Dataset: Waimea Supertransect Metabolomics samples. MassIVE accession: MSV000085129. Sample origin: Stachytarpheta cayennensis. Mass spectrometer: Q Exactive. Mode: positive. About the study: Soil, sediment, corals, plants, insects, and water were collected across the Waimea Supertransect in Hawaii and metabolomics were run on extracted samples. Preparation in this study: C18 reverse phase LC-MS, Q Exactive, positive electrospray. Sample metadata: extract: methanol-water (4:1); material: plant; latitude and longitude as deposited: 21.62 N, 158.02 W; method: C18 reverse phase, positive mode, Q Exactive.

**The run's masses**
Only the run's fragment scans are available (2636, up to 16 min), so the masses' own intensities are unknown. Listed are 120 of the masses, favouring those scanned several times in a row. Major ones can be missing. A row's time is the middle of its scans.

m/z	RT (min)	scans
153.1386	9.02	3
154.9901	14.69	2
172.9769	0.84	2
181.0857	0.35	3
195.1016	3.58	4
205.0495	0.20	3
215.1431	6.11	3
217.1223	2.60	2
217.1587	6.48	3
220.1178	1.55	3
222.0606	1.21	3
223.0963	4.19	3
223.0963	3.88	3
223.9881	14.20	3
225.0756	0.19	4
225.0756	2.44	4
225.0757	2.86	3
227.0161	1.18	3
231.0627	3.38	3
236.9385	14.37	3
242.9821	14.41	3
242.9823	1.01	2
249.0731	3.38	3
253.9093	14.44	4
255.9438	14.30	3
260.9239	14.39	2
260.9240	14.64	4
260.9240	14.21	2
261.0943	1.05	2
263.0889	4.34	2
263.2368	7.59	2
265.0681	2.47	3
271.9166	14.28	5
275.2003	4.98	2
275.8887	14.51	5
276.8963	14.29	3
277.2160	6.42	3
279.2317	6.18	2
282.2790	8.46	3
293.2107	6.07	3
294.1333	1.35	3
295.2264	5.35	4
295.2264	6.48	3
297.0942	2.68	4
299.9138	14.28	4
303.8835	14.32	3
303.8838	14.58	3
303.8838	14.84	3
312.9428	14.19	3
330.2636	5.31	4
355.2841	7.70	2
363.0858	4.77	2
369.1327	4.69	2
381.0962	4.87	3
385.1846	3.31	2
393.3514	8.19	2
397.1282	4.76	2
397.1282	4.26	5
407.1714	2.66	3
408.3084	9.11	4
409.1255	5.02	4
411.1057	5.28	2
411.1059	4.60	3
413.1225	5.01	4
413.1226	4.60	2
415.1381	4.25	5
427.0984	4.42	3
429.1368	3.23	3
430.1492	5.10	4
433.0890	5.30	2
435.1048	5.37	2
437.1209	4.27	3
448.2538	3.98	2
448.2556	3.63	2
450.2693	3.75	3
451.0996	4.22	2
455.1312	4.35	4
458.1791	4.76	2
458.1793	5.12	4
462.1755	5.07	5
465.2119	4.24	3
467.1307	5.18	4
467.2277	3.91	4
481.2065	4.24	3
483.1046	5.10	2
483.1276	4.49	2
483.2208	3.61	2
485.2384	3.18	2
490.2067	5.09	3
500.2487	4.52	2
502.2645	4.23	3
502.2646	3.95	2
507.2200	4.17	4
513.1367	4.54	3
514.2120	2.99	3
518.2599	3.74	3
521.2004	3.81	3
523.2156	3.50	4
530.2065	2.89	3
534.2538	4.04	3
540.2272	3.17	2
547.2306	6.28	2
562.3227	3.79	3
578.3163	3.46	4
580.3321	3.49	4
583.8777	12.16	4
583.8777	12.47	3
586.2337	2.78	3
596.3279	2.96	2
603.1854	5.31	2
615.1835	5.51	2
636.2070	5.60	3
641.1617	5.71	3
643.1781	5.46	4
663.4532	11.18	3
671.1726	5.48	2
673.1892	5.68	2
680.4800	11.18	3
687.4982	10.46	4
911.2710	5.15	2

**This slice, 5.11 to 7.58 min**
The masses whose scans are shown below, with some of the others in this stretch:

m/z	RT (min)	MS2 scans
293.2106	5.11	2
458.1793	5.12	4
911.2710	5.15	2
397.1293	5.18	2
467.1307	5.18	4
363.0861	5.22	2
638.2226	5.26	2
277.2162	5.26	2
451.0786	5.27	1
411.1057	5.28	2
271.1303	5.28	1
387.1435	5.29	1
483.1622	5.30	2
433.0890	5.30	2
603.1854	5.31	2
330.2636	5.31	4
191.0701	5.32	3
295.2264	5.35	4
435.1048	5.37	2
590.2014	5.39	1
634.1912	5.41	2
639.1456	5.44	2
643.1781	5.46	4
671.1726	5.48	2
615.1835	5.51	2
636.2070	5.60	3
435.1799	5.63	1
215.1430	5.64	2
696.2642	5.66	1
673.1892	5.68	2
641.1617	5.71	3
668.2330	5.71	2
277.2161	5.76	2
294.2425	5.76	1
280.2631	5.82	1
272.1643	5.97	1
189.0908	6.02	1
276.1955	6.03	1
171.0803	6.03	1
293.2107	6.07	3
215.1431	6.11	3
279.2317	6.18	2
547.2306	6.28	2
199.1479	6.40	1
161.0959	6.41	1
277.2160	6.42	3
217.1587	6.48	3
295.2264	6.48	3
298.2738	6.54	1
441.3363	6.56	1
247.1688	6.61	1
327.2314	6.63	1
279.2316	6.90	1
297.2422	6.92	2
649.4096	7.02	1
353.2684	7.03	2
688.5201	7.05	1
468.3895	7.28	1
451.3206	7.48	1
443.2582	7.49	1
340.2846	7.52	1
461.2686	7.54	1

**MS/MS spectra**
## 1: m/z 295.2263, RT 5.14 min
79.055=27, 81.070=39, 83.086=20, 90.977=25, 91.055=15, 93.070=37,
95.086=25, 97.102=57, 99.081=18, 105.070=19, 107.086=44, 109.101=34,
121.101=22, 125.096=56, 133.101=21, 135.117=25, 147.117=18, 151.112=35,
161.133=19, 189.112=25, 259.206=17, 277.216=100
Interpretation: The ion is C18H31O3+.
Peak assignments:
- m/z 79.055 C6H7+
- m/z 81.070 C6H9+
- m/z 83.086 C6H11+
- m/z 91.055 C7H7+
- m/z 93.070 C7H9+
- m/z 95.086 C7H11+
- m/z 97.102 C7H13+
- m/z 99.081 C6H11O+
- m/z 105.070 C8H9+
- m/z 107.086 C8H11+
- m/z 109.101 C8H13+
- m/z 121.101 C9H13+
- m/z 125.096 C8H13O+
- m/z 133.101 C10H13+
- m/z 135.117 C10H15+
- m/z 147.117 C11H15+
- m/z 151.112 C10H15O+
- m/z 161.133 C12H17+
- m/z 259.206 C18H27O+ (loss of 2 H2O)
- m/z 277.216 C18H29O2+ (loss of H2O)

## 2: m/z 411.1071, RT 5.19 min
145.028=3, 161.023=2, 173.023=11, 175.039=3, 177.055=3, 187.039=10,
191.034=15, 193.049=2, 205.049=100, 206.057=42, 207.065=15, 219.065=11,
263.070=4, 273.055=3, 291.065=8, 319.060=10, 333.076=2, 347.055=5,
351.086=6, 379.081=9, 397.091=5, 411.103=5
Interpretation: Tentative composition C22H19O8+.
Peak assignments:
- m/z 187.039 C11H7O3+
- m/z 191.034 C10H7O4+
- m/z 205.049 C11H9O4+
- m/z 206.057 C11H10O4+•
- m/z 207.065 C11H11O4+
- m/z 219.065 C12H11O4+
- m/z 263.070 C17H11O3+
- m/z 319.060 C19H11O5+ (loss of C3H8O3)
- m/z 347.055 C20H11O6+
- m/z 351.086 C20H15O6+ (loss of C2H4O2)
- m/z 397.091 C21H17O8+ (loss of CH2)
- m/z 411.103 C22H19O8+ precursor

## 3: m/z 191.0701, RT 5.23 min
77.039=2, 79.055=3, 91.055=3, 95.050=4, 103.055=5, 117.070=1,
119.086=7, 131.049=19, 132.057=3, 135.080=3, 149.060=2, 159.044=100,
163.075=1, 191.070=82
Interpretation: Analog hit: Sinapyl alcohol | COc1cc(C=CCO)cc(OC)c1O | [M+H-H2O]+ | delta -2.0157 | -H2. That gives C11H11O3+. Treat the relationship as a lead only.
Peak assignments:
- m/z 77.039 C6H5+
- m/z 79.055 C6H7+
- m/z 91.055 C7H7+
- m/z 95.050 C6H7O+ (loss of C5H4O2)
- m/z 103.055 C8H7+ (loss of C3H4O3)
- m/z 117.070 C9H9+ (loss of C2H2O3)
- m/z 119.086 C9H11+ (loss of C2O3)
- m/z 131.049 C9H7O+ (loss of C2H4O2)
- m/z 135.080 C9H11O+ (loss of C2O2)
- m/z 149.060 C9H9O2+ (loss of C2H2O)
- m/z 159.044 C10H7O2+ (loss of CH4O)
- m/z 163.075 C10H11O2+ (loss of CO)
- m/z 191.070 C11H11O3+ precursor

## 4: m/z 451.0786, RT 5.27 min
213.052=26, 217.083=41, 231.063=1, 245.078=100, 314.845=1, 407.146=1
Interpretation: The ion is C22H20KO8+. This ion alone may not settle the call.

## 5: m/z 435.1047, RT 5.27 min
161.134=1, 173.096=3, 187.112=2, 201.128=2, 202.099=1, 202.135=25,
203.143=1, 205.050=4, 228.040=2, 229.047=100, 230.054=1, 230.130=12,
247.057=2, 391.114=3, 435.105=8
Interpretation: Tentative composition C22H20NaO8+.
Peak assignments:
- m/z 205.050 C11H9O4+
- m/z 229.047 C11H10NaO4+
- m/z 435.105 C22H20NaO8+ precursor

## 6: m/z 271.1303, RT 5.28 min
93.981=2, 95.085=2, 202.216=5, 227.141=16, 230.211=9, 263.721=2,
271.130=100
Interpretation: Tentative composition C15H20NaO3+.
Peak assignments:
- m/z 95.085 C7H11+
- m/z 227.141 C14H20NaO+ (loss of CO2)
- m/z 271.130 C15H20NaO3+ precursor

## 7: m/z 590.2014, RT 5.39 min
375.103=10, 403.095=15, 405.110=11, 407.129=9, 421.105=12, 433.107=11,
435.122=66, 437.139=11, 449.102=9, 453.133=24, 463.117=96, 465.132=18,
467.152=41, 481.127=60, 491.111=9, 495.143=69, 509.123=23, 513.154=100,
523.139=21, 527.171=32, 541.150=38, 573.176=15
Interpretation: Likely formula C32H28O10 ([M+NH4]+, ion C32H32NO10+).
Peak assignments:
- m/z 407.129 C27H19O4+
- m/z 437.139 C28H21O5+
- m/z 453.133 C28H21O6+
- m/z 463.117 C29H19O6+
- m/z 495.143 C30H23O7+
- m/z 509.123 C30H21O8+
- m/z 513.154 C30H25O8+ (loss of C2H7NO2)
- m/z 523.139 C31H23O8+
- m/z 527.171 C31H27O8+ (loss of CH5NO2)
- m/z 541.150 C31H25O9+
- m/z 573.176 C32H29O10+ (loss of NH3)

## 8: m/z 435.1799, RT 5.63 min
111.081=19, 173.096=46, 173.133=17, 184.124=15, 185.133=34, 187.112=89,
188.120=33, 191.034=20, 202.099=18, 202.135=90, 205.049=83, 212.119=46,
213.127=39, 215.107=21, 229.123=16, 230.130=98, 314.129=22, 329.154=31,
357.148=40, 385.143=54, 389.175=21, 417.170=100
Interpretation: The ion is C26H27O6+.
Peak assignments:
- m/z 111.081 C7H11O+
- m/z 173.096 C12H13O+
- m/z 173.133 C13H17+
- m/z 184.124 C14H16+•
- m/z 185.133 C14H17+
- m/z 187.112 C13H15O+
- m/z 188.120 C13H16O+•
- m/z 191.034 C10H7O4+
- m/z 202.099 C13H14O2+•
- m/z 202.135 C14H18O+•
- m/z 205.049 C11H9O4+
- m/z 212.119 C15H16O+•
- m/z 213.127 C15H17O+
- m/z 215.107 C14H15O2+
- m/z 229.123 C15H17O2+
- m/z 230.130 C15H18O2+•
- m/z 329.154 C23H21O2+
- m/z 357.148 C24H21O3+ (loss of C2H6O3)
- m/z 385.143 C25H21O4+
- m/z 389.175 C25H25O4+ (loss of CH2O2)
- m/z 417.170 C26H25O5+ (loss of H2O)

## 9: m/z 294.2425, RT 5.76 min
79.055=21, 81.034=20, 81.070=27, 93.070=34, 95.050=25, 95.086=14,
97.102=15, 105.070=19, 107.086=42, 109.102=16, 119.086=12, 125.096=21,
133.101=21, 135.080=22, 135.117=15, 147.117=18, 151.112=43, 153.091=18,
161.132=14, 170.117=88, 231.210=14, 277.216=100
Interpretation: The ion is C18H32NO2+.
Peak assignments:
- m/z 79.055 C6H7+
- m/z 81.034 C5H5O+
- m/z 81.070 C6H9+
- m/z 93.070 C7H9+
- m/z 95.050 C6H7O+
- m/z 95.086 C7H11+
- m/z 97.102 C7H13+
- m/z 105.070 C8H9+
- m/z 107.086 C8H11+
- m/z 109.102 C8H13+
- m/z 119.086 C9H11+
- m/z 125.096 C8H13O+
- m/z 133.101 C10H13+
- m/z 135.080 C9H11O+
- m/z 135.117 C10H15+
- m/z 147.117 C11H15+
- m/z 151.112 C10H15O+
- m/z 153.091 C9H13O2+
- m/z 161.132 C12H17+
- m/z 170.117 C9H16NO2+
- m/z 231.210 C17H27+ (loss of CH5NO2)
- m/z 277.216 C18H29O2+ (loss of NH3)

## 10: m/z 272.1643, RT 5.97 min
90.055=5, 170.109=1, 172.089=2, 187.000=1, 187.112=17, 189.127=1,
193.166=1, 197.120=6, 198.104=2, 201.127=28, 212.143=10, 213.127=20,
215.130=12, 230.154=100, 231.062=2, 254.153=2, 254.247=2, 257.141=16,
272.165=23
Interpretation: The ion is C17H22NO2+.
Peak assignments:
- m/z 90.055 C3H8NO2+
- m/z 187.112 C13H15O+ (loss of C4H7NO)
- m/z 201.127 C14H17O+ (loss of C3H5NO)
- m/z 212.143 C15H18N+ (loss of C2H4O2)
- m/z 213.127 C15H17O+ (loss of C2H5NO)
- m/z 215.130 C14H17NO+•
- m/z 230.154 C15H20NO+ (loss of C2H2O)
- m/z 257.141 C16H19NO2+•
- m/z 272.165 C17H22NO2+ precursor

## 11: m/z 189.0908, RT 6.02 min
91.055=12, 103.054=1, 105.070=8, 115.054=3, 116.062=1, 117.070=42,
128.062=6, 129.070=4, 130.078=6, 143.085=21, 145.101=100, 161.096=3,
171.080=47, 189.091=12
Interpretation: The ion is C12H13O2+.
Peak assignments:
- m/z 91.055 C7H7+ (loss of C5H6O2)
- m/z 105.070 C8H9+ (loss of C4H4O2)
- m/z 117.070 C9H9+ (loss of C3H4O2)
- m/z 143.085 C11H11+ (loss of CH2O2)
- m/z 145.101 C11H13+ (loss of CO2)
- m/z 171.080 C12H11O+ (loss of H2O)
- m/z 189.091 C12H13O2+ precursor

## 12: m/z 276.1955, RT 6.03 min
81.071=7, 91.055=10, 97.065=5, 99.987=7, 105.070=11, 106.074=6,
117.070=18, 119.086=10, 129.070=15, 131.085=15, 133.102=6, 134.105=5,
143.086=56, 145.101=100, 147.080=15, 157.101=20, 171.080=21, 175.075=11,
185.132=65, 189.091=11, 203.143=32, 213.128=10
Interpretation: The ion is C17H26NO2+.
Peak assignments:
- m/z 81.071 C6H9+
- m/z 91.055 C7H7+
- m/z 97.065 C6H9O+
- m/z 105.070 C8H9+
- m/z 117.070 C9H9+
- m/z 119.086 C9H11+
- m/z 129.070 C10H9+
- m/z 131.085 C10H11+
- m/z 133.102 C10H13+
- m/z 143.086 C11H11+
- m/z 145.101 C11H13+
- m/z 147.080 C10H11O+
- m/z 157.101 C12H13+
- m/z 175.075 C11H11O2+
- m/z 185.132 C14H17+ (loss of C3H9NO2)
- m/z 189.091 C12H13O2+ (loss of C5H13N)
- m/z 203.143 C14H19O+ (loss of C3H7NO)
- m/z 213.128 C15H17O+

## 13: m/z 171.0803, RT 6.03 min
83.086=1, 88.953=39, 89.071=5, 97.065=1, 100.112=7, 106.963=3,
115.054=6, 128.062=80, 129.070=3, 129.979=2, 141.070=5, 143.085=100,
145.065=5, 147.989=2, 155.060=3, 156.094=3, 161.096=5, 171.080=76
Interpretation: The ion is C12H11O+.
Peak assignments:
- m/z 115.054 C9H7+ (loss of C3H4O)
- m/z 128.062 C10H8+•
- m/z 141.070 C11H9+ (loss of CH2O)
- m/z 143.085 C11H11+ (loss of CO)
- m/z 145.065 C10H9O+ (loss of C2H2)
- m/z 171.080 C12H11O+ precursor

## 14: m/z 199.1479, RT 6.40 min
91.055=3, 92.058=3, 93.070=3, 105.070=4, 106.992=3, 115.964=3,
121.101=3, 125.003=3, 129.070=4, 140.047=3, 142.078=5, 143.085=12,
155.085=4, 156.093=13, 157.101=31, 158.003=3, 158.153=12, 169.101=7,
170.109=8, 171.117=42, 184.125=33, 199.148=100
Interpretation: The ion is C15H19+.
Peak assignments:
- m/z 91.055 C7H7+
- m/z 93.070 C7H9+
- m/z 105.070 C8H9+ (loss of C7H10)
- m/z 121.101 C9H13+ (loss of C6H6)
- m/z 129.070 C10H9+ (loss of C5H10)
- m/z 142.078 C11H10+•
- m/z 143.085 C11H11+ (loss of C4H8)
- m/z 155.085 C12H11+ (loss of C3H8)
- m/z 156.093 C12H12+•
- m/z 157.101 C12H13+ (loss of C3H6)
- m/z 169.101 C13H13+ (loss of C2H6)
- m/z 170.109 C13H14+•
- m/z 171.117 C13H15+ (loss of C2H4)
- m/z 184.125 C14H16+•
- m/z 199.148 C15H19+ precursor

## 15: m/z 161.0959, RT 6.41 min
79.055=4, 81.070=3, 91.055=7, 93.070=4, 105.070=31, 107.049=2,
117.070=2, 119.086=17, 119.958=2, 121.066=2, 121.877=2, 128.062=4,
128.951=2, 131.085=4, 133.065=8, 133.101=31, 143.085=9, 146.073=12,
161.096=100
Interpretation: The ion is C11H13O+.
Peak assignments:
- m/z 79.055 C6H7+ (loss of C5H6O)
- m/z 81.070 C6H9+ (loss of C5H4O)
- m/z 91.055 C7H7+ (loss of C4H6O)
- m/z 93.070 C7H9+ (loss of C4H4O)
- m/z 105.070 C8H9+ (loss of C3H4O)
- m/z 107.049 C7H7O+ (loss of C4H6)
- m/z 117.070 C9H9+ (loss of C2H4O)
- m/z 119.086 C9H11+ (loss of C2H2O)
- m/z 121.066 C8H9O+ (loss of C3H4)
- m/z 128.062 C10H8+•
- m/z 131.085 C10H11+ (loss of CH2O)
- m/z 133.065 C9H9O+ (loss of C2H4)
- m/z 133.101 C10H13+ (loss of CO)
- m/z 143.085 C11H11+ (loss of H2O)
- m/z 146.073 C10H10O+•
- m/z 161.096 C11H13O+ precursor

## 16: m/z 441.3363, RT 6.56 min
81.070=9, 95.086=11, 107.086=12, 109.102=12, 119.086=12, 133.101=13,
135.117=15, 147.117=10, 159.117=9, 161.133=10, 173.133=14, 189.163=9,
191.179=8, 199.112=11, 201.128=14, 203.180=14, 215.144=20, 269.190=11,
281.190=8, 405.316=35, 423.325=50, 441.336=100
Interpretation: Likely formula C29H44O3 ([M+H]+, ion C29H45O3+). Class: Prenol lipids.
Peak assignments:
- m/z 81.070 C6H9+
- m/z 95.086 C7H11+
- m/z 107.086 C8H11+
- m/z 109.102 C8H13+
- m/z 119.086 C9H11+
- m/z 133.101 C10H13+
- m/z 135.117 C10H15+
- m/z 147.117 C11H15+
- m/z 159.117 C12H15+
- m/z 161.133 C12H17+
- m/z 173.133 C13H17+
- m/z 189.163 C14H21+
- m/z 199.112 C14H15O+
- m/z 201.128 C14H17O+
- m/z 203.180 C15H23+
- m/z 215.144 C15H19O+
- m/z 269.190 C19H25O+
- m/z 281.190 C20H25O+
- m/z 405.316 C29H41O+ (loss of 2 H2O)
- m/z 423.325 C29H43O2+ (loss of H2O)
- m/z 441.336 C29H45O3+ precursor

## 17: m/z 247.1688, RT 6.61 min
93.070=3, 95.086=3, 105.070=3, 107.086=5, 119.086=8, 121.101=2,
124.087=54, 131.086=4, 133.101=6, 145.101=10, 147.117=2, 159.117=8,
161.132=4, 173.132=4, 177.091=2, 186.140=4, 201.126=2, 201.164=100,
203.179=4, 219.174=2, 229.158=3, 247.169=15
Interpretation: The ion is C16H23O2+. This ion alone may not settle the call.
Peak assignments:
- m/z 107.086 C8H11+
- m/z 119.086 C9H11+
- m/z 131.086 C10H11+
- m/z 133.101 C10H13+
- m/z 145.101 C11H13+
- m/z 159.117 C12H15+ (loss of C4H8O2)
- m/z 201.164 C15H21+ (loss of CH2O2)
- m/z 247.169 C16H23O2+ precursor

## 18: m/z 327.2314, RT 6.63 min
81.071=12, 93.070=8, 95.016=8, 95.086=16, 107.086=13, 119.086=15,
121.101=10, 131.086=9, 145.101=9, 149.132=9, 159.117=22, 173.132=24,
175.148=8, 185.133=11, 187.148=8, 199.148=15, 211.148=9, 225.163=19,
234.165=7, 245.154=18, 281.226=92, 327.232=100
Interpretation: The ion is C22H31O2+.
Peak assignments:
- m/z 81.071 C6H9+
- m/z 93.070 C7H9+
- m/z 95.086 C7H11+
- m/z 107.086 C8H11+
- m/z 119.086 C9H11+
- m/z 121.101 C9H13+
- m/z 131.086 C10H11+
- m/z 145.101 C11H13+
- m/z 149.132 C11H17+
- m/z 159.117 C12H15+
- m/z 173.132 C13H17+
- m/z 175.148 C13H19+
- m/z 185.133 C14H17+
- m/z 187.148 C14H19+
- m/z 199.148 C15H19+
- m/z 211.148 C16H19+
- m/z 245.154 C16H21O2+ (loss of C6H10)
- m/z 281.226 C21H29+ (loss of CH2O2)
- m/z 327.232 C22H31O2+ precursor

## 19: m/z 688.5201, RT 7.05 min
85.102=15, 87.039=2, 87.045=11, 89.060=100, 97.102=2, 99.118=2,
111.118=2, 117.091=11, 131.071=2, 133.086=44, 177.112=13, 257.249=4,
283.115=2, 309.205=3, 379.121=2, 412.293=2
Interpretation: Likely formula C34H70O12 ([M+NH4]+, ion C34H74NO12+). Class: Organooxygen compounds.
Peak assignments:
- m/z 85.102 C6H13+
- m/z 87.045 C4H7O2+
- m/z 89.060 C4H9O2+
- m/z 117.091 C6H13O2+
- m/z 133.086 C6H13O3+
- m/z 177.112 C8H17O4+
Chance of each structure for C34H70O12 [M+NH4]+:
- CCCCCCCCCCCCOCCOCCOCCOCCOCCOCCOCCOCCOCCOCCOCCO (0.46)
- CCCCCCCCCCOCC(C)OCC(C)OCCOCCOCCOCCOCCOCCOCCOCCOCCO (in silico) (0.06)
- none of these (0.48)

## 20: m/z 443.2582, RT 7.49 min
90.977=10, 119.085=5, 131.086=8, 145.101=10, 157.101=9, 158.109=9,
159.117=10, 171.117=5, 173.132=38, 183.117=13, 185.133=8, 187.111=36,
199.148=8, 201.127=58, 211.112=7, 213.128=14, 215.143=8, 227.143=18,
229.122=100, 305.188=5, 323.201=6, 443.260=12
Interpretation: Tentative composition C30H35O3+. This ion alone may not settle the call.
Peak assignments:
- m/z 119.085 C9H11+
- m/z 131.086 C10H11+
- m/z 145.101 C11H13+
- m/z 157.101 C12H13+
- m/z 159.117 C12H15+
- m/z 171.117 C13H15+
- m/z 173.132 C13H17+
- m/z 183.117 C14H15+
- m/z 185.133 C14H17+
- m/z 187.111 C13H15O+
- m/z 199.148 C15H19+
- m/z 201.127 C14H17O+
- m/z 211.112 C15H15O+
- m/z 213.128 C15H17O+
- m/z 215.143 C15H19O+
- m/z 227.143 C16H19O+
- m/z 229.122 C15H17O2+
- m/z 323.201 C22H27O2+
- m/z 443.260 C30H35O3+ precursor

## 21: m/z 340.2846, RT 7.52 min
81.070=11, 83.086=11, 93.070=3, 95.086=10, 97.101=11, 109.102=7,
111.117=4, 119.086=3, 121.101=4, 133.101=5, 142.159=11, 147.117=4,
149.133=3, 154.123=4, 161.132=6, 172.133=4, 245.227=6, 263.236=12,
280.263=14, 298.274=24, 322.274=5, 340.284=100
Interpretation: The ion is C20H38NO3+.
Peak assignments:
- m/z 81.070 C6H9+
- m/z 83.086 C6H11+
- m/z 93.070 C7H9+
- m/z 95.086 C7H11+
- m/z 97.101 C7H13+
- m/z 109.102 C8H13+
- m/z 111.117 C8H15+
- m/z 119.086 C9H11+
- m/z 121.101 C9H13+
- m/z 133.101 C10H13+
- m/z 142.159 C9H20N+
- m/z 147.117 C11H15+
- m/z 149.133 C11H17+
- m/z 154.123 C9H16NO+
- m/z 161.132 C12H17+
- m/z 172.133 C9H18NO2+
- m/z 245.227 C18H29+
- m/z 263.236 C18H31O+ (loss of C2H7NO2)
- m/z 280.263 C18H34NO+ (loss of C2H4O2)
- m/z 298.274 C18H36NO2+ (loss of C2H2O)
- m/z 322.274 C20H36NO2+ (loss of H2O)
- m/z 340.284 C20H38NO3+ precursor

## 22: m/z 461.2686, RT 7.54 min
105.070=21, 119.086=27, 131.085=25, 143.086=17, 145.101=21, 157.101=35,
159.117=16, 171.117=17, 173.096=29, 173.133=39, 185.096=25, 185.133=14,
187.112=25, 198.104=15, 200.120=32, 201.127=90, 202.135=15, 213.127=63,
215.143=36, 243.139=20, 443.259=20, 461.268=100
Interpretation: Tentative composition C30H37O4+.
Peak assignments:
- m/z 105.070 C8H9+
- m/z 119.086 C9H11+
- m/z 131.085 C10H11+
- m/z 143.086 C11H11+
- m/z 145.101 C11H13+
- m/z 157.101 C12H13+
- m/z 159.117 C12H15+
- m/z 171.117 C13H15+
- m/z 173.096 C12H13O+
- m/z 173.133 C13H17+
- m/z 185.096 C13H13O+
- m/z 185.133 C14H17+
- m/z 187.112 C13H15O+
- m/z 198.104 C14H14O+•
- m/z 200.120 C14H16O+•
- m/z 201.127 C14H17O+
- m/z 202.135 C14H18O+•
- m/z 213.127 C15H17O+
- m/z 215.143 C15H19O+
- m/z 243.139 C16H19O2+
- m/z 443.259 C30H35O3+ (loss of H2O)
- m/z 461.268 C30H37O4+ precursor

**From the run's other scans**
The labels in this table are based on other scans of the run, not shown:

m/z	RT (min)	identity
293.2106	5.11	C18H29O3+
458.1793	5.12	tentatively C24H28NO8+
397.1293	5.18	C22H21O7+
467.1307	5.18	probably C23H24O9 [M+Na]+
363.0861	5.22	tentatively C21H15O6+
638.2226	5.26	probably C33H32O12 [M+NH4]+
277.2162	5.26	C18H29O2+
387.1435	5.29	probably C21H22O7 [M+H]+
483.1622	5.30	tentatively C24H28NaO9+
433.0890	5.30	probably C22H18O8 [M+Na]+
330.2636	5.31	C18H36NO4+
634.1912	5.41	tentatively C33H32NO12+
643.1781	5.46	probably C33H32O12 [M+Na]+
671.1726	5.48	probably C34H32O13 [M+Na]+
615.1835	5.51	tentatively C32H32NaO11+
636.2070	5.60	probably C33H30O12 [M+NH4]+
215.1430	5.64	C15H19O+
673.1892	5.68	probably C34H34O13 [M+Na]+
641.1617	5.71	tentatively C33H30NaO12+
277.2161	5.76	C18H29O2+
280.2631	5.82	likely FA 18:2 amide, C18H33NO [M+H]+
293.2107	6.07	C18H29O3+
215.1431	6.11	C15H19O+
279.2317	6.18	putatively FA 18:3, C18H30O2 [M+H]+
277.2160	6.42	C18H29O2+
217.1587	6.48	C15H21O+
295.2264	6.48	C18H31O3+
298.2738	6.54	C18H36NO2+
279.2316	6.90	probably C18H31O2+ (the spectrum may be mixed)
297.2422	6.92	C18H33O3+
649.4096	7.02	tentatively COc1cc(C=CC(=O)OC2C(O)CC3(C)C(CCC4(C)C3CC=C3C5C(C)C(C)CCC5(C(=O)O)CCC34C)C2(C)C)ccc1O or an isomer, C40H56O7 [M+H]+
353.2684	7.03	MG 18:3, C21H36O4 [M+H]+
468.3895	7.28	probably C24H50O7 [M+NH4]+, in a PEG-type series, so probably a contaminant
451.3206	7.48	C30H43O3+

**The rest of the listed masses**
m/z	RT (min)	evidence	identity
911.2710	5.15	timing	probably [2M+Na]+ of the molecule that gives 467.1307 (C23H24O9)
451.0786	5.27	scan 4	probably C22H20KO8+
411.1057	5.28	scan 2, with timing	probably [M+H]+ of the molecule that gives 433.0890 (C22H18O8)
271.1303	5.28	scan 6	tentatively C15H20NaO3+
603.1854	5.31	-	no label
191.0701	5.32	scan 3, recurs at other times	C11H11O3+ (perhaps background, or a peak's tail)
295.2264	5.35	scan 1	C18H31O3+
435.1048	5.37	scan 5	tentatively C22H20NaO8+
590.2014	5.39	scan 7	probably C32H28O10 [M+NH4]+
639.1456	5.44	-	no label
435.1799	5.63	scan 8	C26H27O6+
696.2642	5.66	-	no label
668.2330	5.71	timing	probably [M+NH4]+ of the molecule that gives 673.1892 (C34H34O13)
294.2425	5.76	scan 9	C18H32NO2+
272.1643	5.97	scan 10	C17H22NO2+
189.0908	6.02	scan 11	C12H13O2+
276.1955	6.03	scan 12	C17H26NO2+
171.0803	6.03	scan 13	C12H11O+
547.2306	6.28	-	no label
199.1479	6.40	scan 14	C15H19+
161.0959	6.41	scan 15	C11H13O+
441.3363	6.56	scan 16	probably C29H44O3 [M+H]+
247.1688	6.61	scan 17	probably C16H23O2+
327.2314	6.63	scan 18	C22H31O2+
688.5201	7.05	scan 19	probably C34H70O12 [M+NH4]+, in a PEG-type series, so probably a contaminant
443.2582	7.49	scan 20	tentatively C30H35O3+
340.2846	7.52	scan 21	C20H38NO3+
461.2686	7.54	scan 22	tentatively C30H37O4+

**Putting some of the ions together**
- At 5.18 min, 2 masses probably come from one molecule, C23H24O9: 467.1307 [M+Na]+ and 911.2710 [2M+Na]+.
- At 5.30 min, 2 masses probably come from one molecule, C22H18O8: 433.0890 [M+Na]+ and 411.1057 [M+H]+.
- At 5.68 min, 2 masses probably come from one molecule, C34H34O13: 673.1892 [M+Na]+ and 668.2330 [M+NH4]+.